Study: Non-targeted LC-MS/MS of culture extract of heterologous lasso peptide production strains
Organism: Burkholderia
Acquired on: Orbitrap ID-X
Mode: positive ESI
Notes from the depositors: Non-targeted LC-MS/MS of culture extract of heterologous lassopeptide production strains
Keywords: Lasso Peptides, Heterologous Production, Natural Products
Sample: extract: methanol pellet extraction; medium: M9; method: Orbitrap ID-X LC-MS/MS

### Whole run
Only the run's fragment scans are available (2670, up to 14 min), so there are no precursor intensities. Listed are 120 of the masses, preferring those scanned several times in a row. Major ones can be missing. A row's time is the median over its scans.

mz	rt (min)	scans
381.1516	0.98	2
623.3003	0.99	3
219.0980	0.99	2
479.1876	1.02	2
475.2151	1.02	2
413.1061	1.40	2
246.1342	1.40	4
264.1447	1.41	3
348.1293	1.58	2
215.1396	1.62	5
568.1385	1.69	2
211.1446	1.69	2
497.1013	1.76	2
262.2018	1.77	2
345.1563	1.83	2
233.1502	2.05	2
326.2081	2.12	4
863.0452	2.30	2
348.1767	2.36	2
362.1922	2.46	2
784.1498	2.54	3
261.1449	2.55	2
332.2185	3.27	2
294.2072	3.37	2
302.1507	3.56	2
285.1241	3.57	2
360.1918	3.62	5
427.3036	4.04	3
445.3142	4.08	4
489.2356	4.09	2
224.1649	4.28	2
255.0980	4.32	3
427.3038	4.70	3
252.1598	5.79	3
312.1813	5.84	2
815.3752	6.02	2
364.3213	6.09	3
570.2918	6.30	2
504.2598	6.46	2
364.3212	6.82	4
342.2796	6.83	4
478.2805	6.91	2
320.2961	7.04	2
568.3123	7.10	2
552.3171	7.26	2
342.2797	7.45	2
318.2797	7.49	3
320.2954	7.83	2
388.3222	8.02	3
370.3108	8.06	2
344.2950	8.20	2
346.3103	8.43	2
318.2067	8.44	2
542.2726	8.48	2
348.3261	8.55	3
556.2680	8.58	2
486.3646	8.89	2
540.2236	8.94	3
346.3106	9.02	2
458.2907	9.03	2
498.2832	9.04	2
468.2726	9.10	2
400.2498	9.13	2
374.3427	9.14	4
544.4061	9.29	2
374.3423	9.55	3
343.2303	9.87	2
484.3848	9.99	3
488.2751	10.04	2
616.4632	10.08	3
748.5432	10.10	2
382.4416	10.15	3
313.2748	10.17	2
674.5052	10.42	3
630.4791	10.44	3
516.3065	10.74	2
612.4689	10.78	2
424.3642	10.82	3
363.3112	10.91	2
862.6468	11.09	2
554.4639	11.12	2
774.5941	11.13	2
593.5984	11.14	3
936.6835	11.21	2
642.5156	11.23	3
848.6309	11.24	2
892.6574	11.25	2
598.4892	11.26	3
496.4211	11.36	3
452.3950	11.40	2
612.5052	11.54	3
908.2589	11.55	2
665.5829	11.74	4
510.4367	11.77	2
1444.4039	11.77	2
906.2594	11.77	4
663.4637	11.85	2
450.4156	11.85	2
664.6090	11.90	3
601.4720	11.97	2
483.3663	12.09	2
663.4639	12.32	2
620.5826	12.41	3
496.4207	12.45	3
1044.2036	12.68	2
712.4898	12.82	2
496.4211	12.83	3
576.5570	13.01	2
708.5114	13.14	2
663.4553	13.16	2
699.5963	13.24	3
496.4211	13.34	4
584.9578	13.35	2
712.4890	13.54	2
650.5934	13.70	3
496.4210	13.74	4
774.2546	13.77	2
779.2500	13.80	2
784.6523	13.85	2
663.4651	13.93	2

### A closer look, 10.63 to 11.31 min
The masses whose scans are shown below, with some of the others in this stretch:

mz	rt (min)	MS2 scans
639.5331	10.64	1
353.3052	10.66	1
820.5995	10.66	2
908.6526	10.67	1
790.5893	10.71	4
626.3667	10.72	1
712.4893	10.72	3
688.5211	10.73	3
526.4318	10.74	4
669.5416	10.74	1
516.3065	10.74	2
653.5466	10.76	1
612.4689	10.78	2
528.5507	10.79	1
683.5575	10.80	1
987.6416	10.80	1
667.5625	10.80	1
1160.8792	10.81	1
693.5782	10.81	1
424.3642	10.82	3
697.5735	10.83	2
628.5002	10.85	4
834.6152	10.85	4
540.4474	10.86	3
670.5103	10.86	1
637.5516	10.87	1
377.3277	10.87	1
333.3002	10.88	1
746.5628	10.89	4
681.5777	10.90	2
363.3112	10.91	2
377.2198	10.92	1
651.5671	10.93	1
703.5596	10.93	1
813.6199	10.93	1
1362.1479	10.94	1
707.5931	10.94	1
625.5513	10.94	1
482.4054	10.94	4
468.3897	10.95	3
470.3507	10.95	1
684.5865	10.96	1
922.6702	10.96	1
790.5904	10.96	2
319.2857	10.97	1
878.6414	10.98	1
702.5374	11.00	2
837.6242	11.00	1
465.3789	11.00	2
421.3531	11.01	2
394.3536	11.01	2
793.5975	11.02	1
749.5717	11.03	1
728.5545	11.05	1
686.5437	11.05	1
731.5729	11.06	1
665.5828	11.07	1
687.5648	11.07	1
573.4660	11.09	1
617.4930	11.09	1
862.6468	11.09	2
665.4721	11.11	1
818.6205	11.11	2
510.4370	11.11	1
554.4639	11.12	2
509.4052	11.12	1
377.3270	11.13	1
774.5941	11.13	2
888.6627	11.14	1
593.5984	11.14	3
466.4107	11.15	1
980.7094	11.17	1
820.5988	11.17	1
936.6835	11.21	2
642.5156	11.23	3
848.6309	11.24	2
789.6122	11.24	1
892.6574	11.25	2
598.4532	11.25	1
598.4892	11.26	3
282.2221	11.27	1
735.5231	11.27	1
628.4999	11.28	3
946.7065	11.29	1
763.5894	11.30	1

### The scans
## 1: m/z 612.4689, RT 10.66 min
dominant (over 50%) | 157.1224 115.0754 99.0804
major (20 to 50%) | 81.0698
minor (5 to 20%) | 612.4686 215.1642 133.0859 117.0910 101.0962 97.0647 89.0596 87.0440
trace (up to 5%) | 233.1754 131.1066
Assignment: Formula candidates: C31H66NO10+, score 0.37. Small ions: 157.1224 C9H17O2+, 133.0859 C6H13O3+, 117.0910 C6H13O2+, 115.0754 C6H11O2+, 101.0962 C6H13O+, 99.0804 C6H11O+, 97.0647 C6H9O+, 89.0596 C4H9O2+, 87.0440 C4H7O2+, 81.0698 C6H9+. Commonly read as 89.0596 (polyethylene glycol unit), though other structures fit.

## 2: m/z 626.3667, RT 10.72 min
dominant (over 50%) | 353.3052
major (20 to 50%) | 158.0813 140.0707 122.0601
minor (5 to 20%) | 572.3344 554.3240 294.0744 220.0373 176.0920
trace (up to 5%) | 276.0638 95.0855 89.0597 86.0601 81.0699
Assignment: Formula candidates: C29H57NO11P+, score 0.25. Mass differences fit 3 H2O to 572.3344. Small ions: 158.0813 C7H12NO3+, 140.0707 C7H10NO2+, 122.0601 C7H8NO+.

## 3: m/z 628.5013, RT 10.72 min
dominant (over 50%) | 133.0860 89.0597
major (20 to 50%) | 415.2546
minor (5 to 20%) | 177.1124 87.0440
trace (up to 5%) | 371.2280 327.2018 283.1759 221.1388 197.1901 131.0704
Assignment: [M+NH4]+ of C32H66O10; a weak lead is CCCCCCCCCCCCCCOCCOCCOCCOCCOCCOCCOCCOCCOCCO or something close to it. Estimated probability 0.66.
Assigned peaks: 87.0440: C4H7O2+ | 89.0597: C4H9O2+ | 133.0860: C6H13O3+ | 177.1124: C8H17O4+ | 415.2546: C18H39O10+

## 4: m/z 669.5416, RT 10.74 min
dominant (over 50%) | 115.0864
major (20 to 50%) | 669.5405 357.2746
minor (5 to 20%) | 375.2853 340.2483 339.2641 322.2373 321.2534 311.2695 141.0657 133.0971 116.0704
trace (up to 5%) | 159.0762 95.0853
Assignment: Formula candidates: C38H73N2O7+, score 0.88. Top candidate: [M+H]+ of C38H72N2O7. Assuming C38H73N2O7+: fragment formulas: 375.2853 C19H39N2O5+, 357.2746 C19H37N2O4+, 340.2483 C19H34NO4+, 339.2641 C19H35N2O3+, 322.2373 C19H32NO3+, 321.2534 C19H33N2O2+, 311.2695 C18H35N2O2+, 159.0762 C6H11N2O3+, 141.0657 C6H9N2O2+, 133.0971 C5H13N2O2+, 116.0704 C5H10NO2+, 115.0864 C5H11N2O+, 95.0853 C7H11+.

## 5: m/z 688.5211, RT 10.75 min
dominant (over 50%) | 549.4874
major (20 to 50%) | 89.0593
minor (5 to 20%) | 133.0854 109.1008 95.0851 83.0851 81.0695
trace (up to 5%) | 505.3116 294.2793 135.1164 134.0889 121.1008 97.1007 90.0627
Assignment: Best ion formula, uncertain: C34H74NO12+. A better scan would help confirm this. Much of the strong signal is not assigned to this ion.

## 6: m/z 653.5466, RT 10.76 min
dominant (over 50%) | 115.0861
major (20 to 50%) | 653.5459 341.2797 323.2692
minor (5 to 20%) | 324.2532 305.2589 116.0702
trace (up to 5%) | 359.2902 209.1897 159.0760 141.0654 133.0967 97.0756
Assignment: Ion formula C38H73N2O6+; adduct and structure open. Estimated probability 1.00. Likely class: Carboxylic acids and derivatives.
Assigned peaks: 115.0861: C5H11N2O+ | 116.0702: C5H10NO2+ | 305.2589: C19H33N2O+ | 323.2692: C19H35N2O2+ | 324.2532: C19H34NO3+ | 341.2797: C19H37N2O3+ | 653.5459: C38H73N2O6+ precursor

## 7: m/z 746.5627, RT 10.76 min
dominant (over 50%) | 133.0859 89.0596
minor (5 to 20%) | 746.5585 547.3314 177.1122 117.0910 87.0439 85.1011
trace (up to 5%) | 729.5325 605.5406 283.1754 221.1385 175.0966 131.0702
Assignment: Best ion formula, uncertain: C37H80NO13+. Estimated probability 0.66. Likely class: Organooxygen compounds.
Assigned peaks: 85.1011: C6H13+ | 87.0439: C4H7O2+ | 89.0596: C4H9O2+ | 117.0910: C6H13O2+ | 133.0859: C6H13O3+ | 177.1122: C8H17O4+ | 221.1385: C10H21O5+ | 547.3314: C24H51O13+ | 746.5585: C37H80NO13+ precursor
Candidates for C37H76O13 [M+NH4]+, with the chance of each: CCCCCCCCCCCCCOCCOCCOCCOCCOCCOCCOCCOCCOCCOCCOCCOCCO 0.16 | CCCCCCCCCCCC(C)OCCOCCOCCOCCOCCOCCOCCOCCOCCOCCOCCOCCO (in silico) 0.06 | something else 0.78

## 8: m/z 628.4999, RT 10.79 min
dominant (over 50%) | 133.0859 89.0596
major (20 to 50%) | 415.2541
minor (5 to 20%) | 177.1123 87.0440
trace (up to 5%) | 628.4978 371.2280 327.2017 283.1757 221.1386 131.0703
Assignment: [M+NH4]+ of C32H66O10; a weak lead is CCCCCCCCCCCCCCOCCOCCOCCOCCOCCOCCOCCOCCOCCO or something close to it. Estimated probability 0.66.
Assigned peaks: 87.0440: C4H7O2+ | 89.0596: C4H9O2+ | 133.0859: C6H13O3+ | 177.1123: C8H17O4+ | 415.2541: C18H39O10+ | 628.4978: C32H70NO10+ precursor

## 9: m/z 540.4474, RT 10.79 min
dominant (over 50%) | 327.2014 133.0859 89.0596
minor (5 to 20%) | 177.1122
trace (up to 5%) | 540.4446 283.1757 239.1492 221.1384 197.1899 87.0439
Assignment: [M+NH4]+ of C28H58O8; a weak lead is CCCCCCCCCCCCCCOCCOCCOCCOCCOCCOCCOCCO or something close to it. Estimated probability 0.61.
Assigned peaks: 283.1757: C12H27O7+ | 327.2014: C14H31O8+ | 540.4446: C28H62NO8+ precursor

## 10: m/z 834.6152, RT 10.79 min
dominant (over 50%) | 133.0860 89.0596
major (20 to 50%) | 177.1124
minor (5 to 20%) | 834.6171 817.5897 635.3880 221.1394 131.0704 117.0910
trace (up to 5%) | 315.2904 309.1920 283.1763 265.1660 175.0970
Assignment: [M+NH4]+ of C41H84O15; a weak lead is CCCCCCCCCCCCCOCCOCCOCCOCCOCCOCCOCCOCCOCCOCCOCCOCCOCCOCCO or something close to it. Estimated probability 0.51.
Assigned peaks: 89.0596: C4H9O2+ | 117.0910: C6H13O2+ | 131.0704: C6H11O3+ | 133.0860: C6H13O3+ | 175.0970: C8H15O4+ | 177.1124: C8H17O4+ | 817.5897: C41H85O15+ loss of NH3 | 834.6171: C41H88NO15+ precursor
Candidates for C41H84O15 [M+NH4]+, with the chance of each: CCCCCCCCCCCCCOCCOCCOCCOCCOCCOCCOCCOCCOCCOCCOCCOCCOCCOCCO 0.37 | CC(C)CCCCCCCCCCOCCOCCOCCOCCOCCOCCOCCOCCOCCOCCOCCOCCOCCOCCO 0.05 | something else 0.58

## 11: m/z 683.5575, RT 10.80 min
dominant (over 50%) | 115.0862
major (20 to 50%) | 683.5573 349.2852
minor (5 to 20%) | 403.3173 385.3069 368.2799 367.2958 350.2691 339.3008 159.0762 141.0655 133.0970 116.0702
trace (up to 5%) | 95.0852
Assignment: Likely formula C39H74N2O7 ([M+H]+, ion C39H75N2O7+). Estimated probability 0.86.
Assigned peaks: 115.0862: C5H11N2O+ | 116.0702: C5H10NO2+ | 133.0970: C5H13N2O2+ | 141.0655: C6H9N2O2+ | 159.0762: C6H11N2O3+ | 339.3008: C20H39N2O2+ | 349.2852: C21H37N2O2+ | 350.2691: C21H36NO3+ | 367.2958: C21H39N2O3+ | 368.2799: C21H38NO4+ | 385.3069: C21H41N2O4+ | 403.3173: C21H43N2O5+ | 683.5573: C39H75N2O7+ precursor

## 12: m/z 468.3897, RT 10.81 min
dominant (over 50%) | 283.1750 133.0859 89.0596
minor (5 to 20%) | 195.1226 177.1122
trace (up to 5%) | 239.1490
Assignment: Likely formula C24H50O7 ([M+NH4]+, ion C24H54NO7+). Estimated probability 0.84.
Assigned peaks: 195.1226: C8H19O5+ | 239.1490: C10H23O6+ | 283.1750: C12H27O7+
Candidates for C24H50O7 [M+NH4]+, with the chance of each: Hexaethylene glycol monododecyl ether, CCCCCCCCCCCCOCCOCCOCCOCCOCCOCCO 0.38 | CCCCCCCCCCC(C)OCCOCCOCCOCCOCCOCCO (in silico) 0.05 | something else 0.57

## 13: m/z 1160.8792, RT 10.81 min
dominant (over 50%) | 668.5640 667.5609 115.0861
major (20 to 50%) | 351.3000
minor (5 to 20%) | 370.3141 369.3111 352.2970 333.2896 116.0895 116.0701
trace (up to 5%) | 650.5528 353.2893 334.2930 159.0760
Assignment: Small ions: 116.0701 C5H10NO2+, 115.0861 C5H11N2O+.

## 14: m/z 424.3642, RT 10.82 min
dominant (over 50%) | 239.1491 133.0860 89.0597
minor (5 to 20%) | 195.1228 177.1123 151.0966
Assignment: [M+NH4]+ of C22H46O6; probably Laureth-5, CCCCCCCCCCCCOCCOCCOCCOCCOCCO or a near isomer. Estimated probability 0.78.
Assigned peaks: 151.0966: C6H15O4+ | 195.1228: C8H19O5+ | 239.1491: C10H23O6+
Candidates for C22H46O6 [M+NH4]+, with the chance of each: Laureth-5, CCCCCCCCCCCCOCCOCCOCCOCCOCCO 0.27 | CCCCCCCCCCC(C)OCCOCCOCCOCCOCCO 0.17 | CCCCCCCCCC(CC)OCCOCCOCCOCCOCCO 0.09 | CCCCCCCC(CCCC)OCCOCCOCCOCCOCCO 0.04 | something else 0.43

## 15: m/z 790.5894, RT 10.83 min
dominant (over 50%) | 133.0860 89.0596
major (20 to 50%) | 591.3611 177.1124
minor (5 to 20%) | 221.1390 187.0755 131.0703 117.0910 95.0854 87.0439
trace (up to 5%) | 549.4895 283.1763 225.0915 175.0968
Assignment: Likely formula C39H80O14 ([M+NH4]+, ion C39H84NO14+). Estimated probability 0.76.
Assigned peaks: 87.0439: C4H7O2+ | 89.0596: C4H9O2+ | 95.0854: C7H11+ | 117.0910: C6H13O2+ | 131.0703: C6H11O3+ | 133.0860: C6H13O3+ | 175.0968: C8H15O4+ | 177.1124: C8H17O4+ | 187.0755: C12H11O2+ | 221.1390: C10H21O5+ | 225.0915: C15H13O2+

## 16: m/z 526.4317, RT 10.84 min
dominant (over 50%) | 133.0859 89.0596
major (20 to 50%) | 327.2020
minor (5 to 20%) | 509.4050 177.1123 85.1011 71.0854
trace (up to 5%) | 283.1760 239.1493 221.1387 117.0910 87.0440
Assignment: [M+NH4]+ of C27H56O8; a weak lead is CCCCCCCCCCCCCOCCOCCOCCOCCOCCOCCOCCO or something close to it. Estimated probability 0.55.
Assigned peaks: 71.0854: C5H11+ | 85.1011: C6H13+ | 87.0440: C4H7O2+ | 239.1493: C10H23O6+ | 283.1760: C12H27O7+ | 327.2020: C14H31O8+ | 509.4050: C27H57O8+ loss of NH3

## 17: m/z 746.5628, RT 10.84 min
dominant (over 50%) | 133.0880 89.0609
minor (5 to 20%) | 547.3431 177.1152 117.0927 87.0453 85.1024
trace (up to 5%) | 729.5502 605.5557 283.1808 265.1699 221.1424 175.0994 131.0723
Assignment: Best ion formula, uncertain: C37H80NO13+. A better scan would help confirm this.

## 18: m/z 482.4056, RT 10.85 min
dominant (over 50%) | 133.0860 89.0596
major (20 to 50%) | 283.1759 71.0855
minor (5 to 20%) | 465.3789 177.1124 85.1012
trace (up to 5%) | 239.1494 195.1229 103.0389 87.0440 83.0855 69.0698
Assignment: Likely formula C25H52O7 ([M+NH4]+, ion C25H56NO7+). Estimated probability 0.90.
Assigned peaks: 69.0698: C5H9+ | 71.0855: C5H11+ | 85.1012: C6H13+ | 195.1229: C8H19O5+ | 239.1494: C10H23O6+ | 283.1759: C12H27O7+ | 465.3789: C25H53O7+ loss of NH3
Candidates for C25H52O7 [M+NH4]+, with the chance of each: CCCCCCCCCCCCCOCCOCCOCCOCCOCCOCCO 0.28 | CCCCCCCCCCCC(C)OCCOCCOCCOCCOCCOCCO (in silico) 0.06 | something else 0.66

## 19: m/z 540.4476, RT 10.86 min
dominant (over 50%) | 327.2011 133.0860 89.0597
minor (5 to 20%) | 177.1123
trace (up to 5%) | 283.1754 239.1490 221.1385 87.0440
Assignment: [M+NH4]+ of C28H58O8; a weak lead is CCCCCCCCCCCCCCOCCOCCOCCOCCOCCOCCOCCO or something close to it. Estimated probability 0.61.
Assigned peaks: 87.0440: C4H7O2+ | 239.1490: C10H23O6+ | 283.1754: C12H27O7+ | 327.2011: C14H31O8+

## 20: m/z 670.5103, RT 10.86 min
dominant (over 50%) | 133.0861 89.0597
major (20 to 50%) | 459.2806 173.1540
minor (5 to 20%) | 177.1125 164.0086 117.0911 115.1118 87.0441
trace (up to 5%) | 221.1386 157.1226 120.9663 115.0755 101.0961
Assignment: Likely formula C34H68O11 ([M+NH4]+, ion C34H72NO11+). Estimated probability 0.96.
Assigned peaks: 87.0441: C4H7O2+ | 89.0597: C4H9O2+ | 115.0755: C6H11O2+ | 115.1118: C7H15O+ | 117.0911: C6H13O2+ | 133.0861: C6H13O3+ | 173.1540: C10H21O2+ | 177.1125: C8H17O4+ | 459.2806: C20H43O11+

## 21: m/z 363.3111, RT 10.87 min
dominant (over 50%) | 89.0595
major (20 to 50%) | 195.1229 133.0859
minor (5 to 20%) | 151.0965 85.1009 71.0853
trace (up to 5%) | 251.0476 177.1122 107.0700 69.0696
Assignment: [M+H]+ of C20H42O5; probably 3,6,9,12-Tetraoxatetracosan-1-ol, CCCCCCCCCCCCOCCOCCOCCOCCO or a near isomer. Estimated probability 0.87.
Assigned peaks: 71.0853: C5H11+ | 85.1009: C6H13+ | 107.0700: C4H11O3+ | 151.0965: C6H15O4+ | 195.1229: C8H19O5+

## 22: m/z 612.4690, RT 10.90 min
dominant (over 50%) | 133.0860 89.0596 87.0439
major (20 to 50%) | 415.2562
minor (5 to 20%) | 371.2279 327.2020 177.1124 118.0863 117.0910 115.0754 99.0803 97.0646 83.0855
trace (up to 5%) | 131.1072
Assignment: Best ion formula, uncertain: C31H66NO10+. Estimated probability 0.55.
Assigned peaks: 83.0855: C6H11+ | 87.0439: C4H7O2+ | 89.0596: C4H9O2+ | 97.0646: C6H9O+ | 99.0803: C6H11O+ | 115.0754: C6H11O2+ | 117.0910: C6H13O2+ | 118.0863: C5H12NO2+ | 131.1072: C7H15O2+ | 133.0860: C6H13O3+ | 177.1124: C8H17O4+ | 327.2020: C14H31O8+ | 371.2279: C16H35O9+

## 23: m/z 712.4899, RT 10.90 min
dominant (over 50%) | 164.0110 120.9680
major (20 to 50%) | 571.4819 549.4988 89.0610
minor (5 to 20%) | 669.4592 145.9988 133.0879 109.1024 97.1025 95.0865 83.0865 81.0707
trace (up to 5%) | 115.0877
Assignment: Likely formula C37H72NO8P ([M+Na]+, ion C37H72NNaO8P+). Estimated probability 0.73.
Assigned peaks: 81.0707: C6H9+ | 95.0865: C7H11+ | 120.9680: C2H2O4P+ | 549.4988: C32H70O4P+ | 571.4819: C32H69NaO4P+

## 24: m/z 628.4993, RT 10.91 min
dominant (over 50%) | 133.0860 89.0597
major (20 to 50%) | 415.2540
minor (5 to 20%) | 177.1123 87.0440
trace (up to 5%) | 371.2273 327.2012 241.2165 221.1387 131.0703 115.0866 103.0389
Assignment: [M+NH4]+ of C32H66O10; a weak lead is CCCCCCCCCCCCCCOCCOCCOCCOCCOCCOCCOCCOCCOCCO or something close to it. Estimated probability 0.65.
Assigned peaks: 87.0440: C4H7O2+ | 89.0597: C4H9O2+ | 133.0860: C6H13O3+ | 177.1123: C8H17O4+ | 415.2540: C18H39O10+

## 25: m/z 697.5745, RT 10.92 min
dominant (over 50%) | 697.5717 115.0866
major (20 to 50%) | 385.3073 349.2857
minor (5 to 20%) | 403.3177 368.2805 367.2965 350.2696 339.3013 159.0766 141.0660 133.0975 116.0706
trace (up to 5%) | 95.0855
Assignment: Likely formula C40H76N2O7 ([M+H]+, ion C40H77N2O7+). Estimated probability 0.94.
Assigned peaks: 95.0855: C7H11+ | 115.0866: C5H11N2O+ | 116.0706: C5H10NO2+ | 133.0975: C5H13N2O2+ | 141.0660: C6H9N2O2+ | 159.0766: C6H11N2O3+ | 339.3013: C20H39N2O2+ | 349.2857: C21H37N2O2+ | 350.2696: C21H36NO3+ | 367.2965: C21H39N2O3+ | 368.2805: C21H38NO4+ | 385.3073: C21H41N2O4+ | 403.3177: C21H43N2O5+ | 697.5717: C40H77N2O7+ precursor

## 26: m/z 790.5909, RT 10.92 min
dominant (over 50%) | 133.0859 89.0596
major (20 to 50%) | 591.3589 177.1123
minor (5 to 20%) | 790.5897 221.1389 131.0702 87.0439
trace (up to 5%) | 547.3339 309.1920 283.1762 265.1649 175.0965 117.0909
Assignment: Likely formula C39H80O14 ([M+NH4]+, ion C39H84NO14+). Estimated probability 0.77. Likely class: Organooxygen compounds.
Assigned peaks: 87.0439: C4H7O2+ | 89.0596: C4H9O2+ | 117.0909: C6H13O2+ | 131.0702: C6H11O3+ | 133.0859: C6H13O3+ | 175.0965: C8H15O4+ | 177.1123: C8H17O4+ | 221.1389: C10H21O5+ | 309.1920: C14H29O7+ | 591.3589: C26H55O14+ | 790.5897: C39H84NO14+ precursor

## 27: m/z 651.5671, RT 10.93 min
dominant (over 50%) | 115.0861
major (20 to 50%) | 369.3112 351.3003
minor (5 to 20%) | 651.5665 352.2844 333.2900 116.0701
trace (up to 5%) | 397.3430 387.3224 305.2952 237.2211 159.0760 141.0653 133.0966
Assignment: Likely formula C39H74N2O5 ([M+H]+, ion C39H75N2O5+). Estimated probability 0.99. Likely class: Carboxylic acids and derivatives.
Assigned peaks: 115.0861: C5H11N2O+ | 116.0701: C5H10NO2+ | 333.2900: C21H37N2O+ | 351.3003: C21H39N2O2+ | 352.2844: C21H38NO3+ | 369.3112: C21H41N2O3+ | 651.5665: C39H75N2O5+ precursor
Candidates for C39H74N2O5 [M+H]+, with the chance of each: CCCCCCCCC=CCCCCCCCC(=O)OC(CCCCCCCCCCCCC)CC(=O)NC(CCCN)C(=O)O (in silico) 0.09 | CCCCCCCCC=CCCCCCCCC(=O)OC(CCCCCCCC)CCCCCCC(=O)NC(CCCN)C(=O)O 0.07 | something else 0.84

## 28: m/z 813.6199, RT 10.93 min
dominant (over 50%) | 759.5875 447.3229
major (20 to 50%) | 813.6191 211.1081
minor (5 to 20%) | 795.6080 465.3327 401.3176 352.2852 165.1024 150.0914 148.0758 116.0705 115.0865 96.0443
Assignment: Mass differences fit H2O to 795.6080, 3 H2O to 759.5875. Small ions: 165.1024 C9H13N2O+, 150.0914 C9H12NO+, 116.0705 C5H10NO2+, 115.0865 C5H11N2O+, 96.0443 C5H6NO+.

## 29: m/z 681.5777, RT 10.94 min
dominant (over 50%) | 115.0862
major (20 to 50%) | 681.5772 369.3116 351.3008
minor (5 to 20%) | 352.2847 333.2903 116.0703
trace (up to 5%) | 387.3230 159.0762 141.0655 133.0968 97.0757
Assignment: [M+H]+ of C40H76N2O6; a weak lead is CCCCCCCCCCCCCC(CC(=O)NC(CCCN)C(=O)O)OC(=O)CC(O)CCCCCCCC1CC1CCCCCC or something close to it. Estimated probability 0.52.
Assigned peaks: 115.0862: C5H11N2O+ | 116.0703: C5H10NO2+ | 333.2903: C21H37N2O+ | 351.3008: C21H39N2O2+ | 352.2847: C21H38NO3+ | 369.3116: C21H41N2O3+ | 681.5772: C40H77N2O6+ precursor
Candidates for C40H76N2O6 [M+H]+, with the chance of each: CCCCCCCCCCCCCC(CC(=O)NC(CCCN)C(=O)O)OC(=O)CC(O)CCCCCCCC1CC1CCCCCC 0.19 | CCCCCCCCCCCCCC(CC(=O)NC(CCCN)C(=O)O)OC(=O)C(O)CCCCCCCCC1CC1CCCCCC 0.19 | something else 0.62

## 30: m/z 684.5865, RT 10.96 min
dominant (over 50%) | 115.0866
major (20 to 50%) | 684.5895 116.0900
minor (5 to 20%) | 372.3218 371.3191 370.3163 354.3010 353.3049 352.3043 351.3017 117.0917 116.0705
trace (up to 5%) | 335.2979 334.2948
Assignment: Small ions: 116.0705 C5H10NO2+, 115.0866 C5H11N2O+.

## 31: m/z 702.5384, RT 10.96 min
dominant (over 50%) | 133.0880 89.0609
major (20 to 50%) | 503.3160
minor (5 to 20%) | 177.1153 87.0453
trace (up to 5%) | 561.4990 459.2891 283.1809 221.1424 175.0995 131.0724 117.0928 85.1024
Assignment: Best ion formula, uncertain: C35H76NO12+.

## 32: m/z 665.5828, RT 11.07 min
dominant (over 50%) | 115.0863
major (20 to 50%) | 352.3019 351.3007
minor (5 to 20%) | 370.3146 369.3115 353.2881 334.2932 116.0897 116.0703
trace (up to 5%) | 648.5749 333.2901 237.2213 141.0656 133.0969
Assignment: Likely formula C40H76N2O5 ([M+H]+, ion C40H77N2O5+). Estimated probability 0.97. Likely class: Carboxylic acids and derivatives.
Assigned peaks: 115.0863: C5H11N2O+ | 116.0703: C5H10NO2+ | 333.2901: C21H37N2O+ | 351.3007: C21H39N2O2+ | 369.3115: C21H41N2O3+
Candidates for C40H76N2O5 [M+H]+, with the chance of each: CCCCCCCCCCCCCC(CC(=O)NC(CCCN)C(=O)O)OC(=O)CCCCCCCCCC1CC1CCCCCC 0.10 | CCCCCCCCCC=CCCCCCCCC(=O)OC(CCCCCCCC)CCCCCCC(=O)NC(CCCN)C(=O)O 0.08 | something else 0.82

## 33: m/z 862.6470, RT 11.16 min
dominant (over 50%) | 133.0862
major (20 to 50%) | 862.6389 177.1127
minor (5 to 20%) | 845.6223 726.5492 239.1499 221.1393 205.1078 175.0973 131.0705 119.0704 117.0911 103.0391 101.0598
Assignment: Likely formula C43H88O15 ([M+NH4]+, ion C43H92NO15+). Estimated probability 0.91.
Assigned peaks: 101.0598: C5H9O2+ | 103.0391: C4H7O3+ | 117.0911: C6H13O2+ | 119.0704: C5H11O3+ | 131.0705: C6H11O3+ | 133.0862: C6H13O3+ | 175.0973: C8H15O4+ | 177.1127: C8H17O4+ | 205.1078: C9H17O5+ | 845.6223: C43H89O15+ loss of NH3 | 862.6389: C43H92NO15+ precursor
Candidates for C43H88O15 [M+NH4]+, with the chance of each: CCCCCCCCCCCCCCCOCCOCCOCCOCCOCCOCCOCCOCCOCCOCCOCCOCCOCCOCCO 0.52 | something else 0.48

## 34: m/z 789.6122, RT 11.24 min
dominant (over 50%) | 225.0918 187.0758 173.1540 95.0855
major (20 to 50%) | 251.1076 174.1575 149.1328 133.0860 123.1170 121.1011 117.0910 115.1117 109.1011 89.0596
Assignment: Small ions: 173.1540 C10H21O2+, 149.1328 C11H17+, 133.0860 C6H13O3+, 123.1170 C9H15+, 121.1011 C9H13+, 117.0910 C6H13O2+, 115.1117 C7H15O+, 109.1011 C8H13+, 95.0855 C7H11+, 89.0596 C4H9O2+. Commonly read as 133.0860 (polyethylene glycol unit), 89.0596 (polyethylene glycol unit), though other structures fit.

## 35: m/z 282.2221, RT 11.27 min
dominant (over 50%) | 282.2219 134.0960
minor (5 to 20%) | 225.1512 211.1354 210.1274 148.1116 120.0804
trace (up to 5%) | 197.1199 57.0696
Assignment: Likely formula C20H27N ([M+H]+, ion C20H28N+). Estimated probability 0.97. Likely class: Benzene and substituted derivatives.
Assigned peaks: 120.0804: C8H10N+ | 134.0960: C9H12N+ | 148.1116: C10H14N+ | 210.1274: C15H16N+ loss of C5H12 | 211.1354: C15H17N+• | 282.2219: C20H28N+ precursor
Candidates for C20H27N [M+H]+, with the chance of each: N-phenyl-4-(2,4,4-trimethylpentan-2-yl)aniline, CC(C)(C)CC(C)(C)c1ccc(Nc2ccccc2)cc1 0.10 | DBDPA, CC(C)(C)c1ccc(Nc2ccc(C(C)(C)C)cc2)cc1 0.10 | something else 0.80

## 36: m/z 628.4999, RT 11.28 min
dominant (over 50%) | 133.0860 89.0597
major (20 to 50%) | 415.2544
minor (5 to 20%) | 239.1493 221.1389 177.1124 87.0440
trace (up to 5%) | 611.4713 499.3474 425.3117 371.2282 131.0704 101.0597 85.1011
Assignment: Level 3: related to the [M+NH4]+ ion of Polidocanol, CCCCCCCCCCCCOCCOCCOCCOCCOCCOCCOCCOCCOCCO, with +C2H4 (+28.0313 Da). Ion C32H70NO10+, neutral C32H66O10. The formula is firmer than the structure.
Assigned peaks: 85.1011: C6H13+ | 87.0440: C4H7O2+ | 89.0597: C4H9O2+ | 131.0704: C6H11O3+ | 133.0860: C6H13O3+ | 177.1124: C8H17O4+ | 221.1389: C10H21O5+ | 239.1493: C10H23O6+ | 371.2282: C16H35O9+ | 415.2544: C18H39O10+ | 611.4713: C32H67O10+ loss of NH3

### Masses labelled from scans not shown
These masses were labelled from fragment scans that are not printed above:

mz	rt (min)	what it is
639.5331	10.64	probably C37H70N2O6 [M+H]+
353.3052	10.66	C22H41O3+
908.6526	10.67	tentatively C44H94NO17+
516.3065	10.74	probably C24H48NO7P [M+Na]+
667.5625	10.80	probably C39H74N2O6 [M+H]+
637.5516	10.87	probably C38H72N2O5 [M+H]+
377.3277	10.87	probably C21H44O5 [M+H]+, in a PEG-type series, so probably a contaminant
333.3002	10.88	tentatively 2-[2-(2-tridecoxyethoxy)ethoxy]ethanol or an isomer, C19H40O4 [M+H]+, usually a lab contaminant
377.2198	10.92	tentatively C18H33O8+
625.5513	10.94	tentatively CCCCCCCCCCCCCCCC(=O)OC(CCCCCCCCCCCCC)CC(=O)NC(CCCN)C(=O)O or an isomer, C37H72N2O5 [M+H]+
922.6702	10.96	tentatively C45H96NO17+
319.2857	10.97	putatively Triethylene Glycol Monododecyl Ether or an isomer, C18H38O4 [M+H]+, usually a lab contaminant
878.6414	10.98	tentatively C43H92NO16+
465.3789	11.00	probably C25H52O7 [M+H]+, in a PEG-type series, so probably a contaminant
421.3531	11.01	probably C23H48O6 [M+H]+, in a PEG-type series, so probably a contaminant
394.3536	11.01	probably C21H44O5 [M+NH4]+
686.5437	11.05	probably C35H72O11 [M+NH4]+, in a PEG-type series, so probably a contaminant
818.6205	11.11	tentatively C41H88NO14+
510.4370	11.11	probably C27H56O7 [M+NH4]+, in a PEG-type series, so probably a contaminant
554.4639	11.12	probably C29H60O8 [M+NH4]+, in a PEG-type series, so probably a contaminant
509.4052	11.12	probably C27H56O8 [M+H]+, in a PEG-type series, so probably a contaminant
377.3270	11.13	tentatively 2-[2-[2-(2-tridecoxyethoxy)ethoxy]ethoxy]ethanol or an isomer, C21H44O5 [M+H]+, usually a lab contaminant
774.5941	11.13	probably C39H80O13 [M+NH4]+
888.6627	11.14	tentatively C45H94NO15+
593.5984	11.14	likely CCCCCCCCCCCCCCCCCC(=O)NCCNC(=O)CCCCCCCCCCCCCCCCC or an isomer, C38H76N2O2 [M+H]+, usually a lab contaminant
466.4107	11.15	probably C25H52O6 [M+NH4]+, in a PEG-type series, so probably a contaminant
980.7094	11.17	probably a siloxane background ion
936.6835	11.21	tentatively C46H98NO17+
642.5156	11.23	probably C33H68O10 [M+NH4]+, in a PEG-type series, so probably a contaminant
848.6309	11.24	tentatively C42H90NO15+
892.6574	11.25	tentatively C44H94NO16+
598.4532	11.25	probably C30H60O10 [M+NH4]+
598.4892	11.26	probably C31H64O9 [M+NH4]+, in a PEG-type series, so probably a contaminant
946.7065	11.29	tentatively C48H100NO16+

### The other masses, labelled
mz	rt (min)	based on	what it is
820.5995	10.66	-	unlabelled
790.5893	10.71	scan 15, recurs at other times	probably C39H80O14 [M+NH4]+ (perhaps background, or a peak's tail)
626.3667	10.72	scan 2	unlabelled
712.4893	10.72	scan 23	probably C37H72NO8P [M+Na]+
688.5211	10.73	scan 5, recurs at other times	tentatively C34H74NO12+ (the spectrum may be mixed) (perhaps background, or a peak's tail)
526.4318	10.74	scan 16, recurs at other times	tentatively CCCCCCCCCCCCCOCCOCCOCCOCCOCCOCCOCCO or an isomer, C27H56O8 [M+NH4]+, usually a lab contaminant (perhaps background, or a peak's tail)
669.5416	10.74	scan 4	unlabelled
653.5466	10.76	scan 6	C38H73N2O6+
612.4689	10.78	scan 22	tentatively C31H66NO10+
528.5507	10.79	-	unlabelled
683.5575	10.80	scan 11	probably C39H74N2O7 [M+H]+
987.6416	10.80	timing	probably [2M+H]+ of the molecule that gives 516.3065 (C24H48NO7P)
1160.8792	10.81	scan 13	unlabelled
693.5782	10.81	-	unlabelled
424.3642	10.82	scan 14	likely Laureth-5 or an isomer, C22H46O6 [M+NH4]+, usually a lab contaminant
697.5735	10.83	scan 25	probably C40H76N2O7 [M+H]+
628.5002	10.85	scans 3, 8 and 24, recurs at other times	tentatively CCCCCCCCCCCCCCOCCOCCOCCOCCOCCOCCOCCOCCOCCO or an isomer, C32H66O10 [M+NH4]+, usually a lab contaminant (perhaps background, or a peak's tail)
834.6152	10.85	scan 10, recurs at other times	tentatively CCCCCCCCCCCCCOCCOCCOCCOCCOCCOCCOCCOCCOCCOCCOCCOCCOCCOCCO or an isomer, C41H84O15 [M+NH4]+, usually a lab contaminant (perhaps background, or a peak's tail)
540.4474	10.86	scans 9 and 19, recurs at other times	tentatively CCCCCCCCCCCCCCOCCOCCOCCOCCOCCOCCOCCO or an isomer, C28H58O8 [M+NH4]+, usually a lab contaminant (perhaps background, or a peak's tail)
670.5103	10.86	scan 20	probably C34H68O11 [M+NH4]+
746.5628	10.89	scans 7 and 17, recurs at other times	tentatively C37H80NO13+ (perhaps background, or a peak's tail)
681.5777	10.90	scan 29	tentatively CCCCCCCCCCCCCC(CC(=O)NC(CCCN)C(=O)O)OC(=O)CC(O)CCCCCCCC1CC1CCCCCC or an isomer, C40H76N2O6 [M+H]+
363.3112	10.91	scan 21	likely 3,6,9,12-Tetraoxatetracosan-1-ol or an isomer, C20H42O5 [M+H]+, usually a lab contaminant
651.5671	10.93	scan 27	probably C39H74N2O5 [M+H]+
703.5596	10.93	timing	probably [M+Na]+ of the molecule that gives 681.5777 (C40H76N2O6)
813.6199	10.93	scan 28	unlabelled
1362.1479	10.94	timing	probably [2M+H]+ of the molecule that gives 681.5777 (C40H76N2O6)
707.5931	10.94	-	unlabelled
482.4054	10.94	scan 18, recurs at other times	probably C25H52O7 [M+NH4]+ (perhaps background, or a peak's tail)
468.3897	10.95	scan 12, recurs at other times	probably C24H50O7 [M+NH4]+ (perhaps background, or a peak's tail)
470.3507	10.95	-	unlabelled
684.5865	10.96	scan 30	unlabelled
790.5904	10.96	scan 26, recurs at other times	probably C39H80O14 [M+NH4]+ (perhaps background, or a peak's tail)
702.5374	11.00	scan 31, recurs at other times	tentatively C35H76NO12+ (perhaps background, or a peak's tail)
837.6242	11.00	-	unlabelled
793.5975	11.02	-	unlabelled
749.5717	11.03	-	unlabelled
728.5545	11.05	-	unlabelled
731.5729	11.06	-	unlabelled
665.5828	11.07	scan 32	probably C40H76N2O5 [M+H]+
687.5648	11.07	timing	probably [M+Na]+ of the molecule that gives 665.5828 (C40H76N2O5)
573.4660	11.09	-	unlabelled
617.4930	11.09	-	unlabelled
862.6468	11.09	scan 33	probably C43H88O15 [M+NH4]+
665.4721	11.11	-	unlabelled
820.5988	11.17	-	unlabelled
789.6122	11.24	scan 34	unlabelled
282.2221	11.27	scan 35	probably C20H27N [M+H]+
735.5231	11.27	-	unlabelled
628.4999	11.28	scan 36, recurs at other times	probably C32H66O10 [M+NH4]+ (perhaps background, or a peak's tail)
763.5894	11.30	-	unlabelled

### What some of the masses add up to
- At 10.74 min, 2 masses probably come from one molecule, C24H48NO7P: 516.3065 [M+Na]+ and 987.6416 [2M+H]+.
- At 10.90 min, 3 masses probably come from one molecule, tentatively CCCCCCCCCCCCCC(CC(=O)NC(CCCN)C(=O)O)OC(=O)CC(O)CCCCCCCC1CC1CCCCCC or an isomer (C40H76N2O6): 681.5777 [M+H]+, 703.5596 [M+Na]+ and 1362.1479 [2M+H]+.
- At 11.07 min, 2 masses probably come from one molecule, C40H76N2O5: 665.5828 [M+H]+ and 687.5648 [M+Na]+.